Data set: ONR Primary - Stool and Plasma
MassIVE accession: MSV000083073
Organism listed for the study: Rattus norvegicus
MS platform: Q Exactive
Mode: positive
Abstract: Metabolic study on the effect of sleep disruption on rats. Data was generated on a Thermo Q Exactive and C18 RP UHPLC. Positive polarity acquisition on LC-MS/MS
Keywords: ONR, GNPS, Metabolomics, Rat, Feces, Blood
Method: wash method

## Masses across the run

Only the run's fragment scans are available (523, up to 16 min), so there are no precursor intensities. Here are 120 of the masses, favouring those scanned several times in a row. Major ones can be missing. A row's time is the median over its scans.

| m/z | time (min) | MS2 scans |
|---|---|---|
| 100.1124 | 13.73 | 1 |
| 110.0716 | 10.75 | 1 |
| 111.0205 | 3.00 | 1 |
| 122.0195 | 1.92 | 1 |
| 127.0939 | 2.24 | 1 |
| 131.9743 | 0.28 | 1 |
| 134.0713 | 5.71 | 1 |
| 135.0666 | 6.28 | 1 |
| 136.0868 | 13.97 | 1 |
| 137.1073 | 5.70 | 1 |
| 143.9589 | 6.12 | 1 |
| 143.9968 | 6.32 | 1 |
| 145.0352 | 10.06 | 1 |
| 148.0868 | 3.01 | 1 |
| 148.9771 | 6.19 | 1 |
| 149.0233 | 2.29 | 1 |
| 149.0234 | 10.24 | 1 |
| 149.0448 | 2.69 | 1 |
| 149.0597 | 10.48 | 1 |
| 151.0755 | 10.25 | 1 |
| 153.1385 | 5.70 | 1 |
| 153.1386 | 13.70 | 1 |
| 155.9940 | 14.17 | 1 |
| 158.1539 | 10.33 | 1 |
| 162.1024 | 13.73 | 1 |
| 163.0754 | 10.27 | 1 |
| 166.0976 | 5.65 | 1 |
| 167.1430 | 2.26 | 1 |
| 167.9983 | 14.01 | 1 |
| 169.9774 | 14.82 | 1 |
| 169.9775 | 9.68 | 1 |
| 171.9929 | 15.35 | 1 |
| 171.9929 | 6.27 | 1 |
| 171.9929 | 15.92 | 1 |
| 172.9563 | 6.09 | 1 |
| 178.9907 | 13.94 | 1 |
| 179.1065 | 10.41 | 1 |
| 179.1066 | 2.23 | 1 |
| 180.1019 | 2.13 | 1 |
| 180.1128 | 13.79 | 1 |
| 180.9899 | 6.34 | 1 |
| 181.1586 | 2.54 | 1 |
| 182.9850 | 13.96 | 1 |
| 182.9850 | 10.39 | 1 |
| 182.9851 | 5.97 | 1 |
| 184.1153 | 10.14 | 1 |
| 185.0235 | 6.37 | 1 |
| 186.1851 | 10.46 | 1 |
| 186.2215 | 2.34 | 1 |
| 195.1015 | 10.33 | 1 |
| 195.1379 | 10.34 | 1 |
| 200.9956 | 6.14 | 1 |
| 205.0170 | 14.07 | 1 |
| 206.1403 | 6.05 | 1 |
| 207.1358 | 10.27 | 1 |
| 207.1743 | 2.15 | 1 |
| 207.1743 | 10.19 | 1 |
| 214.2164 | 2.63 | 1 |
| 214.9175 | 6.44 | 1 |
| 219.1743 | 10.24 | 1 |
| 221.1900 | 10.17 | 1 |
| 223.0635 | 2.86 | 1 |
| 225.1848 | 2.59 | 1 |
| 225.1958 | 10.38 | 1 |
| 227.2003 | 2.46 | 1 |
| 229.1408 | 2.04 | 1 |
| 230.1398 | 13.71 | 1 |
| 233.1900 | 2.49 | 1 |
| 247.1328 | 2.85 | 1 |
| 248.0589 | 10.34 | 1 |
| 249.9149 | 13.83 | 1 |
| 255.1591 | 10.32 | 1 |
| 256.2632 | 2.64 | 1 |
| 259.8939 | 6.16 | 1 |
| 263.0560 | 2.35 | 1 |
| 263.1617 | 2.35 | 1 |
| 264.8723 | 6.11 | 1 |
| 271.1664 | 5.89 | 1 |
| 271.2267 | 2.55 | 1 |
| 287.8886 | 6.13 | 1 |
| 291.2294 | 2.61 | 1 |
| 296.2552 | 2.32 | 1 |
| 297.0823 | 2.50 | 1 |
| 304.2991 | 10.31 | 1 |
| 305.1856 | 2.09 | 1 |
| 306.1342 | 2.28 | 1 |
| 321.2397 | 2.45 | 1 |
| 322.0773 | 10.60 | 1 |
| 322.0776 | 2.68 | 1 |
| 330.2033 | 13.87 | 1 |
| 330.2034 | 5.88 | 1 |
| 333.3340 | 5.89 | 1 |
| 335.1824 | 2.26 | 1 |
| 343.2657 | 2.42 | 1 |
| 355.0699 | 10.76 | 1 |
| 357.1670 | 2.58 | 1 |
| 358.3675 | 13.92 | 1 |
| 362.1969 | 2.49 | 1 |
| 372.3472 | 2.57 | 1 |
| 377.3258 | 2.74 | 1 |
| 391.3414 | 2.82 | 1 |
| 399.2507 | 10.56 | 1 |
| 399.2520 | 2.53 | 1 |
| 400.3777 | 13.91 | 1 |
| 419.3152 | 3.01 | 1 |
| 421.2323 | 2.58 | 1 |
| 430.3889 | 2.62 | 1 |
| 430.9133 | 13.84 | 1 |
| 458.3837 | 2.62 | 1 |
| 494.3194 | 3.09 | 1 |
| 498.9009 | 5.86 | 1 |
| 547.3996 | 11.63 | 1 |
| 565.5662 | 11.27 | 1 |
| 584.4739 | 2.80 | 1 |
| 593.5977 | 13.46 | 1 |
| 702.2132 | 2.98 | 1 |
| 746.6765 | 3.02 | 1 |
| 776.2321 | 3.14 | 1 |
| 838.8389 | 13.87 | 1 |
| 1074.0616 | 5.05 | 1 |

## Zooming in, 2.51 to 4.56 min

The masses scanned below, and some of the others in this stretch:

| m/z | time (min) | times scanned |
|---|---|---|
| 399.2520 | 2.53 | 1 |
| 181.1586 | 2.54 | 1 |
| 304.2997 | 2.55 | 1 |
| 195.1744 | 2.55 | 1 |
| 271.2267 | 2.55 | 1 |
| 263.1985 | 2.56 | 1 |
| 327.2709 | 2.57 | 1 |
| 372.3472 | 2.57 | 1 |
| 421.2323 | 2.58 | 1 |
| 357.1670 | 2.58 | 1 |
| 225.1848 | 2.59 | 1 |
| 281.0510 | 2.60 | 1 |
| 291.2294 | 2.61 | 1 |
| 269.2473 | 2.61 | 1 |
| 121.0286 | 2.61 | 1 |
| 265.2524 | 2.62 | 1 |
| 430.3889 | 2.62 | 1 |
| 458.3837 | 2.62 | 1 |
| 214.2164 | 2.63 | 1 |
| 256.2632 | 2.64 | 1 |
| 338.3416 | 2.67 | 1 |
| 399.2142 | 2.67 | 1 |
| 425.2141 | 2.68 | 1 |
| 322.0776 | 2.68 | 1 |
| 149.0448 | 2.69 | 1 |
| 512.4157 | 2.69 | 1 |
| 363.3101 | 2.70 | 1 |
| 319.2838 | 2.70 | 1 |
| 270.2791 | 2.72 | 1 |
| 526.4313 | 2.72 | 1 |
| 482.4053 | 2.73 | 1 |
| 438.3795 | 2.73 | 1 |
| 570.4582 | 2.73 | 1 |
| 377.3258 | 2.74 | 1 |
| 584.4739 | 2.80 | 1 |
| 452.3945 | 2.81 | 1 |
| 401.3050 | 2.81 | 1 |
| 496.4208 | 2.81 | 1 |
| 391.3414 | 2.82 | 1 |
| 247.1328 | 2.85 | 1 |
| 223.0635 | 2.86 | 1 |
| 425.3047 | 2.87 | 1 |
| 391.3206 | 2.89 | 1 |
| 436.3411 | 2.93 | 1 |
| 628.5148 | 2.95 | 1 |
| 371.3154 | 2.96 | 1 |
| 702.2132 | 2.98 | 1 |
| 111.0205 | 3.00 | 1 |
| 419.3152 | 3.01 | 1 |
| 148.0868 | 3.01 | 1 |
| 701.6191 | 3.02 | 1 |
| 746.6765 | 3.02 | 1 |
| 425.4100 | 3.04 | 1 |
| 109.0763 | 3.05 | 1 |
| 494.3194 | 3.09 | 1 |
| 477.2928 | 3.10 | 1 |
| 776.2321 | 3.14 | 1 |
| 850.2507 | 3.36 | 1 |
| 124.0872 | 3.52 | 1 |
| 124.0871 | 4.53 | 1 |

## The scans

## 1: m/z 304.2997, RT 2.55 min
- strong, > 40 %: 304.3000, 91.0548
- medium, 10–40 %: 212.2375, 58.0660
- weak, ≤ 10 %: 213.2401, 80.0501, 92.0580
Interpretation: [M]+ of C21H38N: Benzododecinium, CCCCCCCCCCCC[N+](C)(C)Cc1ccccc1, or an isomer much like it. (p = 0.96).
Chance of each structure for C21H38N [M]+:
- Benzododecinium, CCCCCCCCCCCC[N+](C)(C)Cc1ccccc1 (0.48)
- none of these (0.52)
Annotated peaks:
- 304.3000 = precursor
- 212.2375 = C14H30N+
- 91.0548 = C7H7+
- 58.0660 = C3H8N+

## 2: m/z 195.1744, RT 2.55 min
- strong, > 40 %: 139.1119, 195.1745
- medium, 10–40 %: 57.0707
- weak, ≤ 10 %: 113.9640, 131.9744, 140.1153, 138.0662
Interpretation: Ion C13H23O+, likely [M+H]+ of C13H22O; structure open. (p = 0.96).
Annotated peaks:
- 195.1745 = precursor
- 139.1119 = C9H15O+
- 57.0707 = C4H9+

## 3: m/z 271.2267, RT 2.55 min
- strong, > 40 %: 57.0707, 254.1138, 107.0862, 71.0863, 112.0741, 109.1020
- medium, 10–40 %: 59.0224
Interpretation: Ion formula probably C16H31O3+. (p = 0.56).
Annotated peaks:
- 109.1020 = C8H13+
- 107.0862 = C8H11+
- 71.0863 = C5H11+
- 57.0707 = C4H9+

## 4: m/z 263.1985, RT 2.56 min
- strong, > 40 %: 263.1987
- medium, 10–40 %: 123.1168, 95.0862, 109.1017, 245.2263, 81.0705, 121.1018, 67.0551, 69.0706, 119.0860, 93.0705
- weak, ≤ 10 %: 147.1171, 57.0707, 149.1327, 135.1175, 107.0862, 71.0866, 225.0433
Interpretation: Ion formula probably C15H28NaO2+. This ion alone may not settle the call. (p = 0.55).
Annotated peaks:
- 263.1987 = precursor
- 149.1327 = C11H17+
- 135.1175 = C10H15+
- 123.1168 = C9H15+
- 121.1018 = C9H13+
- 119.0860 = C9H11+
- 109.1017 = C8H13+
- 107.0862 = C8H11+
- 95.0862 = C7H11+
- 93.0705 = C7H9+
- 81.0705 = C6H9+
- 71.0866 = C5H11+
- 69.0706 = C5H9+
- 67.0551 = C5H7+
- 57.0707 = C4H9+

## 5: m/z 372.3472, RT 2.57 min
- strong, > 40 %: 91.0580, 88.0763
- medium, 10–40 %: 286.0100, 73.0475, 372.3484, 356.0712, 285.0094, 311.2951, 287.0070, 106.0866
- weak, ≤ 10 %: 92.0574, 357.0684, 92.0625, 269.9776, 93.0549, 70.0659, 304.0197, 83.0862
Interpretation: Ion C22H46NO3+, likely [M+H]+ of C22H45NO3; structure open. Some main peaks are unassigned, so the spectrum may be mixed.

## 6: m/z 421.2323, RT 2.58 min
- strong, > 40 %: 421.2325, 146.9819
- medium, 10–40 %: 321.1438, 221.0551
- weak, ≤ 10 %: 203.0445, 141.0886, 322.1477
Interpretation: Ion C18H39NaO7P+, likely [M+Na]+ of C18H39O7P; structure open. (p = 1.00). Likely class: Organic phosphoric acids and derivatives.
Annotated peaks:
- 421.2325 = precursor
- 321.1438 = C12H27NaO6P+
- 221.0551 = C6H15NaO5P+
- 203.0445 = C6H13NaO4P+
- 146.9819 = C2H5NaO4P+
- 141.0886 = C6H14NaO2+

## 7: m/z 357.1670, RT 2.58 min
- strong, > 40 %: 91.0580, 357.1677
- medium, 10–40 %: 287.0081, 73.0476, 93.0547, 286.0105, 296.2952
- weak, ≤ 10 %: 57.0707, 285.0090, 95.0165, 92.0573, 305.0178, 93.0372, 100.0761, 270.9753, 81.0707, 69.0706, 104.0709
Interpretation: Low-mass fragments fit 100.0761 C5H10NO+, 93.0547 C3H9O3+, 81.0707 C6H9+.

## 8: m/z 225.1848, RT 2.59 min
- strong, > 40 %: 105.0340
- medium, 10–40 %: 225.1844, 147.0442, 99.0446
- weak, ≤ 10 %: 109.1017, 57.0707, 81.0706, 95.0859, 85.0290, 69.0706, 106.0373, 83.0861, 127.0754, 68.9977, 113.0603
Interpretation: Composition C14H25O2+; not identified further.

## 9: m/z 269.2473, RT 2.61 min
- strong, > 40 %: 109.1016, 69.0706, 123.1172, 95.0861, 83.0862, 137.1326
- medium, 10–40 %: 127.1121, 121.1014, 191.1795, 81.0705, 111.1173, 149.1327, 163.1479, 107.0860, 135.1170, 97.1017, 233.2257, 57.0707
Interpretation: Ion C17H33O2+, likely [M+H]+ of C17H32O2; structure open. (p = 0.86).
Chance of each structure for C17H32O2 [M+H]+:
- CC(O)CC1C(C)(O)CCC2C(C)(C)CCCC21C (0.16)
- none of these (0.84)
Annotated peaks:
- 191.1795 = C14H23+
- 137.1326 = C10H17+
- 135.1170 = C10H15+
- 127.1121 = C8H15O+
- 123.1172 = C9H15+
- 121.1014 = C9H13+
- 111.1173 = C8H15+
- 109.1016 = C8H13+
- 107.0860 = C8H11+
- 97.1017 = C7H13+
- 95.0861 = C7H11+
- 83.0862 = C6H11+
- 81.0705 = C6H9+
- 69.0706 = C5H9+
- 57.0707 = C4H9+

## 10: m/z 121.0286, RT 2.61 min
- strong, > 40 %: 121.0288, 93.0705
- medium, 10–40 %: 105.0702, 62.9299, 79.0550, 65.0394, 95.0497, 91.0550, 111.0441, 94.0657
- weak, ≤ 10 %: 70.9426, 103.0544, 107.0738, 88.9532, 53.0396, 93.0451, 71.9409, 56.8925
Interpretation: Composition C7H5O2+; not identified further.

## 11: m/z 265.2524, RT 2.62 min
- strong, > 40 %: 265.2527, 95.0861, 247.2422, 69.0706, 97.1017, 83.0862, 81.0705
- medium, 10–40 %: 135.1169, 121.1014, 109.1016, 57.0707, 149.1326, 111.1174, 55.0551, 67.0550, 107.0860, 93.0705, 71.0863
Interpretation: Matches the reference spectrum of FA 18:1: C18H34O2, ion [M+H-H2O]+.
Annotated peaks:
- 265.2527 = precursor
- 247.2422 = C18H31+
- 149.1326 = C11H17+
- 135.1169 = C10H15+
- 121.1014 = C9H13+
- 111.1174 = C8H15+
- 109.1016 = C8H13+
- 107.0860 = C8H11+
- 97.1017 = C7H13+
- 95.0861 = C7H11+
- 93.0705 = C7H9+
- 83.0862 = C6H11+
- 81.0705 = C6H9+
- 71.0863 = C5H11+
- 69.0706 = C5H9+
- 67.0550 = C5H7+
- 57.0707 = C4H9+
- 55.0551 = C4H7+

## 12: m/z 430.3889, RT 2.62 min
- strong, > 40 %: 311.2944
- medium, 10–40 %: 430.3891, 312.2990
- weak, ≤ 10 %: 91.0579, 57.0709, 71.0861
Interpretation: Composition C25H52NO4+; not identified further. (p = 0.93).
Chance of each structure for C25H52NO4 [M]+:
- bis(2-hydroxyethyl)-methyl-(2-octadecanoyloxyethyl)azanium, CCCCCCCCCCCCCCCCCC(=O)OCC[N+](C)(CCO)CCO (0.36)
- none of these (0.64)
Annotated peaks:
- 430.3891 = precursor
- 311.2944 = C20H39O2+

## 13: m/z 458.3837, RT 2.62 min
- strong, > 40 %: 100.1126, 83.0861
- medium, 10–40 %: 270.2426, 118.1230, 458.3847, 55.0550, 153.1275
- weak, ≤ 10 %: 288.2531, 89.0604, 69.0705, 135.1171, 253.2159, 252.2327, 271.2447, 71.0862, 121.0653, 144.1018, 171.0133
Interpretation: Ion formula probably C26H52NO5+. (p = 0.81).
Annotated peaks:
- 458.3847 = precursor
- 252.2327 = C16H30NO+
- 153.1275 = C10H17O+
- 144.1018 = C7H14NO2+
- 135.1171 = C10H15+
- 121.0653 = C8H9O+
- 118.1230 = C6H16NO+
- 100.1126 = C6H14N+
- 83.0861 = C6H11+
- 71.0862 = C5H11+
- 69.0705 = C5H9+
- 55.0550 = C4H7+

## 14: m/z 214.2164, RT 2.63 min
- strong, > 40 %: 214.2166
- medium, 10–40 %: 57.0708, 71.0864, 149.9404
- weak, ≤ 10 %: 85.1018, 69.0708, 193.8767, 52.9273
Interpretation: Composition C13H28NO+; not identified further. (p = 1.00).
Annotated peaks:
- 214.2166 = precursor
- 85.1018 = C6H13+
- 71.0864 = C5H11+
- 69.0708 = C5H9+
- 57.0708 = C4H9+

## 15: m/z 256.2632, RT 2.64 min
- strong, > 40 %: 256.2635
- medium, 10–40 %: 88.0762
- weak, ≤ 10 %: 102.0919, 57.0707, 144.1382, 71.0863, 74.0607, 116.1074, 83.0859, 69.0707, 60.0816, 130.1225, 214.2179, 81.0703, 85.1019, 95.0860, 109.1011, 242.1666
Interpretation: Level 2: Palmitamide | C16H33NO | [M+H]+ | CCCCCCCCCCCCCCCC(N)=O Lipid shorthand: FA 16:0 amide. Chain, branch and double-bond positions are not determined.
Annotated peaks:
- 256.2635 = precursor
- 144.1382 = C8H18NO+
- 130.1225 = C7H16NO+
- 116.1074 = C6H14NO+
- 109.1011 = C8H13+
- 102.0919 = C5H12NO+
- 95.0860 = C7H11+
- 88.0762 = C4H10NO+
- 85.1019 = C6H13+
- 83.0859 = C6H11+
- 81.0703 = C6H9+
- 74.0607 = C3H8NO+
- 71.0863 = C5H11+
- 69.0707 = C5H9+
- 57.0707 = C4H9+

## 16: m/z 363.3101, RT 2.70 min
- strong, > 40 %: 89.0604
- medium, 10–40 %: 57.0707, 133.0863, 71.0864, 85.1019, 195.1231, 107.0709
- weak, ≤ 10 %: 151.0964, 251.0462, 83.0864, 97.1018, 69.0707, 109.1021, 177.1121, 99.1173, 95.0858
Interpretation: 3,6,9,12-Tetraoxatetracosan-1-ol, C20H42O5, [M+H]+, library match (level 2). SMILES C(CCC)CCCCCCCCOCCOCCOCCOCCO The spectrum does not place double bonds or branches.
Annotated peaks:
- 195.1231 = C8H19O5+
- 151.0964 = C6H15O4+
- 107.0709 = C4H11O3+
- 99.1173 = C7H15+
- 97.1018 = C7H13+
- 85.1019 = C6H13+
- 83.0864 = C6H11+
- 71.0864 = C5H11+
- 69.0707 = C5H9+
- 57.0707 = C4H9+

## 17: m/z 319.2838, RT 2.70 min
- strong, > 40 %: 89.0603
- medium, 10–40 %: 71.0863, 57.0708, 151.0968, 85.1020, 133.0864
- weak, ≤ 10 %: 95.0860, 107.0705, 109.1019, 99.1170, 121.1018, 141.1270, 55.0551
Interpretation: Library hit: Triethylene Glycol Monododecyl Ether; C18H38O4; [M+H]+; CCCCCCCCCCCCOCCOCCOCCO. Chain isomers are possible.
Annotated peaks:
- 151.0968 = C6H15O4+
- 107.0705 = C4H11O3+
- 99.1170 = C7H15+
- 85.1020 = C6H13+
- 71.0863 = C5H11+
- 57.0708 = C4H9+

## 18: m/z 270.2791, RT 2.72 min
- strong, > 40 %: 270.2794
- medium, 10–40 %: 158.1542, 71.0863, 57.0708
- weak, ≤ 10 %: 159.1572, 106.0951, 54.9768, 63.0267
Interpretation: Ion C17H36NO+, likely [M+H]+ of C17H35NO; structure open. (p = 0.97).
Chance of each structure for C17H35NO [M+H]+:
- N,N-bis(2-ethylhexyl)formamide, CCCCC(CC)CN(C=O)CC(CC)CCCC (0.15)
- N,N-dioctylformamide, CCCCCCCCN(C=O)CCCCCCCC (0.06)
- N-octylnonanamide, CCCCCCCCNC(=O)CCCCCCCC (0.04)
- none of these (0.75)
Annotated peaks:
- 270.2794 = precursor
- 158.1542 = C9H20NO+
- 71.0863 = C5H11+
- 57.0708 = C4H9+

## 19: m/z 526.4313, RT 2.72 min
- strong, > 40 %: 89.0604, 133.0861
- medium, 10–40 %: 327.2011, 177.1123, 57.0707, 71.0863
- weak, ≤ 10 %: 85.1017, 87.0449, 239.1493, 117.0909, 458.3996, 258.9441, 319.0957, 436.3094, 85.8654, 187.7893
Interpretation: Ion C27H60NO8+, likely [M+NH4]+ of C27H56O8; structure open. (p = 0.97). Likely class: Organooxygen compounds.
Chance of each structure for C27H56O8 [M+NH4]+:
- CCCCCCCCCCCCCOCCOCCOCCOCCOCCOCCOCCO (0.19)
- CCCCCCCCCCCC(C)OCCOCCOCCOCCOCCOCCOCCO (in silico) (0.10)
- none of these (0.71)
Annotated peaks:
- 239.1493 = C10H23O6+
- 87.0449 = C4H7O2+
- 85.1017 = C6H13+
- 71.0863 = C5H11+
- 57.0707 = C4H9+

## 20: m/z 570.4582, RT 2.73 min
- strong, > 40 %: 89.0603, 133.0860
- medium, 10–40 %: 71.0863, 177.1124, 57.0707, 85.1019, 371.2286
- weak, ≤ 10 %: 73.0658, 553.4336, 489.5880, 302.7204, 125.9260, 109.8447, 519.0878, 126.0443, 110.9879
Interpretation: Ion C29H64NO9+, likely [M+NH4]+ of C29H60O9; structure open. (p = 0.91).
Chance of each structure for C29H60O9 [M+NH4]+:
- CCCCCCCCCCCC(C)OCCOCCOCCOCCOCCOCCOCCOCCO (0.26)
- CCCCCCCCCCCCCOCCOCCOCCOCCOCCOCCOCCOCCO (0.14)
- CCCCCCCCCCC(CC)OCCOCCOCCOCCOCCOCCOCCOCCO (in silico) (0.04)
- CCCCCCC(CCCCCC)OCCOCCOCCOCCOCCOCCOCCOCCO (in silico) (0.03)
- none of these (0.53)
Annotated peaks:
- 553.4336 = C29H61O9+
- 371.2286 = C16H35O9+
- 177.1124 = C8H17O4+
- 133.0860 = C6H13O3+
- 89.0603 = C4H9O2+
- 85.1019 = C6H13+
- 73.0658 = C4H9O+
- 71.0863 = C5H11+
- 57.0707 = C4H9+

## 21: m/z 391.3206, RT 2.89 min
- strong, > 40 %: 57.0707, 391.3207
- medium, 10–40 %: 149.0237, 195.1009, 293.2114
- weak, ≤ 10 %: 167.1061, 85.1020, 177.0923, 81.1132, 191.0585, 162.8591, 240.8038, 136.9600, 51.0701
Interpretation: Composition C25H43O3+; not identified further. (p = 1.00).
Chance of each structure for C25H42O3 [M+H]+:
- (3,5-ditert-butyl-4-hydroxyphenyl) undecanoate, CCCCCCCCCCC(=O)Oc1cc(C(C)(C)C)c(O)c(C(C)(C)C)c1 (0.04)
- (3,5-ditert-butyl-4-hydroxyphenyl) 9-methyldecanoate, CC(C)CCCCCCCC(=O)Oc1cc(C(C)(C)C)c(O)c(C(C)(C)C)c1 (0.04)
- (3,5-ditert-butyl-4-hydroxyphenyl) 2-methyldecanoate, CCCCCCCCC(C)C(=O)Oc1cc(C(C)(C)C)c(O)c(C(C)(C)C)c1 (0.04)
- none of these (0.88)
Annotated peaks:
- 391.3207 = precursor
- 293.2114 = C18H29O3+
- 177.0923 = C11H13O2+
- 85.1020 = C6H13+
- 57.0707 = C4H9+

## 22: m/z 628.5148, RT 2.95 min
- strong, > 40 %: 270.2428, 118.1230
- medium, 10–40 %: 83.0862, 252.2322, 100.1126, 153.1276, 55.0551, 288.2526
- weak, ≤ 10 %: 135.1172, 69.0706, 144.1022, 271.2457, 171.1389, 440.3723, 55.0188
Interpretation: Ion C36H70NO7+, likely [M+H]+ of C36H69NO7; structure open. (p = 0.99).
Chance of each structure for C36H69NO7 [M+H]+:
- CCCCCCCC(O)CC(=O)OC(CCCCCCC)CC(=O)OC(CCCCCCC)CC(=O)NC(CO)CC(C)C (in silico) (0.16)
- none of these (0.84)
Annotated peaks:
- 270.2428 = C16H32NO2+
- 252.2322 = C16H30NO+
- 171.1389 = C10H19O2+
- 153.1276 = C10H17O+
- 144.1022 = C7H14NO2+
- 135.1172 = C10H15+
- 118.1230 = C6H16NO+
- 100.1126 = C6H14N+
- 83.0862 = C6H11+
- 69.0706 = C5H9+
- 55.0551 = C4H7+

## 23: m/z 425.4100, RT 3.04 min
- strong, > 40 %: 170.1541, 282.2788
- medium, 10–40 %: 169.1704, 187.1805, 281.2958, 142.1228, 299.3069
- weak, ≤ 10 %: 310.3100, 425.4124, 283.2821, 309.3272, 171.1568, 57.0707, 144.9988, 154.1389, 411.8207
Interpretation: Ion C26H53N2O2+, likely [M+H]+ of C26H52N2O2; structure open. (p = 0.98).
Chance of each structure for C26H52N2O2 [M+H]+:
- CCCCCCCCCCCCCCCC(=O)NCCNC(=O)CCCCCCC (in silico) (0.20)
- none of these (0.80)
Annotated peaks:
- 425.4124 = precursor
- 309.3272 = C20H41N2+
- 299.3069 = C18H39N2O+
- 281.2958 = C18H37N2+
- 187.1805 = C10H23N2O+
- 170.1541 = C10H20NO+
- 169.1704 = C10H21N2+
- 142.1228 = C8H16NO+
- 57.0707 = C4H9+

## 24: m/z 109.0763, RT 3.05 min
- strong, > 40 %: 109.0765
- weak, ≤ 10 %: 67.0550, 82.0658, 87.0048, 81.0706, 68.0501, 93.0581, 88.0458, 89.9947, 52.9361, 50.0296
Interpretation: Composition C6H9N2+; not identified further. (p = 0.99).
Annotated peaks:
- 109.0765 = precursor
- 93.0581 = C6H7N+•
- 82.0658 = C5H8N+
- 68.0501 = C4H6N+
- 67.0550 = C5H7+

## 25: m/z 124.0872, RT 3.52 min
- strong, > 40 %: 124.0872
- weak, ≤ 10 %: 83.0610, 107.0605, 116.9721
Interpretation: Composition C6H10N3+; not identified further. (p = 1.00).
Annotated peaks:
- 124.0872 = precursor
- 107.0605 = C6H7N2+
- 83.0610 = C4H7N2+

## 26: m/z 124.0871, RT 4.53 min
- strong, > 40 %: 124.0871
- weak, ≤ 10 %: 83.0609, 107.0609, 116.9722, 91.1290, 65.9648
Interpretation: Composition C6H10N3+; not identified further. (p = 1.00).
Annotated peaks:
- 124.0871 = precursor
- 107.0609 = C6H7N2+
- 83.0609 = C4H7N2+

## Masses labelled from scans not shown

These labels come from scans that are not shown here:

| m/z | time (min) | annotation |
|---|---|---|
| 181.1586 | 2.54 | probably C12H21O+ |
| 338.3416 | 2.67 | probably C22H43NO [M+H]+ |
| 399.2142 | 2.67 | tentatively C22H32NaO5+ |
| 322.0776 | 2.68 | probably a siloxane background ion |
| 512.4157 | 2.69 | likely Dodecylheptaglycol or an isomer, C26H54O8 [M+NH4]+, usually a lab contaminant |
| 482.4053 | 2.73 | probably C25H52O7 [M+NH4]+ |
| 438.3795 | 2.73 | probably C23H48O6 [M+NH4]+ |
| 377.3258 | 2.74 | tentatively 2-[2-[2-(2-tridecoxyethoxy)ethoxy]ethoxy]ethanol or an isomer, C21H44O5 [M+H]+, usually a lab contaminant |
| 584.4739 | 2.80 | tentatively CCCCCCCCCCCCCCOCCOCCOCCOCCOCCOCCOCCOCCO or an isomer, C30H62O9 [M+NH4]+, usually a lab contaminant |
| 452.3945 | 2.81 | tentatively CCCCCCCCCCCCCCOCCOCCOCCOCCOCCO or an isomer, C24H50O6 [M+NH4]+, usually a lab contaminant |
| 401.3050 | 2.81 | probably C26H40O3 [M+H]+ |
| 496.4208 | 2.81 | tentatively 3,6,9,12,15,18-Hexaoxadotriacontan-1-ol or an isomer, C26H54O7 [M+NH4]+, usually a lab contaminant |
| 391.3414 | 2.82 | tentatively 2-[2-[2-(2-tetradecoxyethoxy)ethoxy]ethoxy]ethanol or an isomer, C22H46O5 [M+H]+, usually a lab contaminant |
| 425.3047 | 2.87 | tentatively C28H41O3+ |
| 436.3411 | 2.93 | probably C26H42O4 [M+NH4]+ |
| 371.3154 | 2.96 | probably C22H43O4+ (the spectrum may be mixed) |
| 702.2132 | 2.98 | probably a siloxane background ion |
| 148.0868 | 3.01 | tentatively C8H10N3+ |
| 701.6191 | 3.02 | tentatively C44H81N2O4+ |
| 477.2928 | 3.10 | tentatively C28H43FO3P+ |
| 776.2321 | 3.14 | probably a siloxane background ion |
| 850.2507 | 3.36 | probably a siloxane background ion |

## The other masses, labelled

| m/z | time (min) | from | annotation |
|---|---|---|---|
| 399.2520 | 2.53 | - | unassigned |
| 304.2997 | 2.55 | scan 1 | Benzododecinium or an isomer, C21H38N [M]+, usually a lab contaminant |
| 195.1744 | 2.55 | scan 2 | probably C13H22O [M+H]+ |
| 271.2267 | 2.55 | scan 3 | tentatively C16H31O3+ |
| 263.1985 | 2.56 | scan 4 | tentatively C15H28NaO2+ |
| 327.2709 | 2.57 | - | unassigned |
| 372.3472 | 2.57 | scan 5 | probably C22H45NO3 [M+H]+ (the spectrum may be mixed) |
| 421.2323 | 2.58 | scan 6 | probably C18H39O7P [M+Na]+ |
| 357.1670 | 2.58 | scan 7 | unassigned |
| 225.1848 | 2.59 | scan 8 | probably C14H25O2+ |
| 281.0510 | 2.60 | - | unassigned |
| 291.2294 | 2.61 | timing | probably [M+Na]+ of the molecule that gives 269.2473 (C17H32O2) |
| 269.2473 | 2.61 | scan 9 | probably C17H32O2 [M+H]+ |
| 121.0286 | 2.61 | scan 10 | probably C7H5O2+ |
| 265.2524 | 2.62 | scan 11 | putatively FA 18:1, C18H34O2 [M+H-H2O]+ |
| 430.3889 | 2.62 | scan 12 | C25H52NO4+ |
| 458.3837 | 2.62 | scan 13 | tentatively C26H52NO5+ |
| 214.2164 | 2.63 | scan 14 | C13H28NO+ |
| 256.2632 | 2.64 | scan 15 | putatively Palmitamide or an isomer, C16H33NO [M+H]+, usually a lab contaminant |
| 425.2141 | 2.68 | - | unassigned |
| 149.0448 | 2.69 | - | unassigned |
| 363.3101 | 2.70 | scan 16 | putatively 3,6,9,12-Tetraoxatetracosan-1-ol or an isomer, C20H42O5 [M+H]+, usually a lab contaminant |
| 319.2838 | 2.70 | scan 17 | putatively Triethylene Glycol Monododecyl Ether or an isomer, C18H38O4 [M+H]+, usually a lab contaminant |
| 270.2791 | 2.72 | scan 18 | probably C17H35NO [M+H]+ |
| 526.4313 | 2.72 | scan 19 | probably C27H56O8 [M+NH4]+ |
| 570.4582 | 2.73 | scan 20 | probably C29H60O9 [M+NH4]+ |
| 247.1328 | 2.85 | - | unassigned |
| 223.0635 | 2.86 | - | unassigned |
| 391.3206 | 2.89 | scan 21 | C25H43O3+ |
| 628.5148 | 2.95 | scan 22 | probably C36H69NO7 [M+H]+ |
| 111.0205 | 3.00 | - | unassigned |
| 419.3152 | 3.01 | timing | probably [M+H]+ of the molecule that gives 436.3411 (C26H42O4) |
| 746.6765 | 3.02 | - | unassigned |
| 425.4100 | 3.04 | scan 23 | probably C26H52N2O2 [M+H]+ |
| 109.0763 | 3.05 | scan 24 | C6H9N2+ |
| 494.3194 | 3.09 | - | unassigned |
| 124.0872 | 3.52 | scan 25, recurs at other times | C6H10N3+ (perhaps background, or a peak's tail) |
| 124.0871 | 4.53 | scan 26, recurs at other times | C6H10N3+ (perhaps background, or a peak's tail) |

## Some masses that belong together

- At 2.61 min, 2 masses probably come from one molecule, C17H32O2: 269.2473 [M+H]+ and 291.2294 [M+Na]+.
- At 2.93 min, 2 masses probably come from one molecule, C26H42O4: 436.3411 [M+NH4]+ and 419.3152 [M+H]+.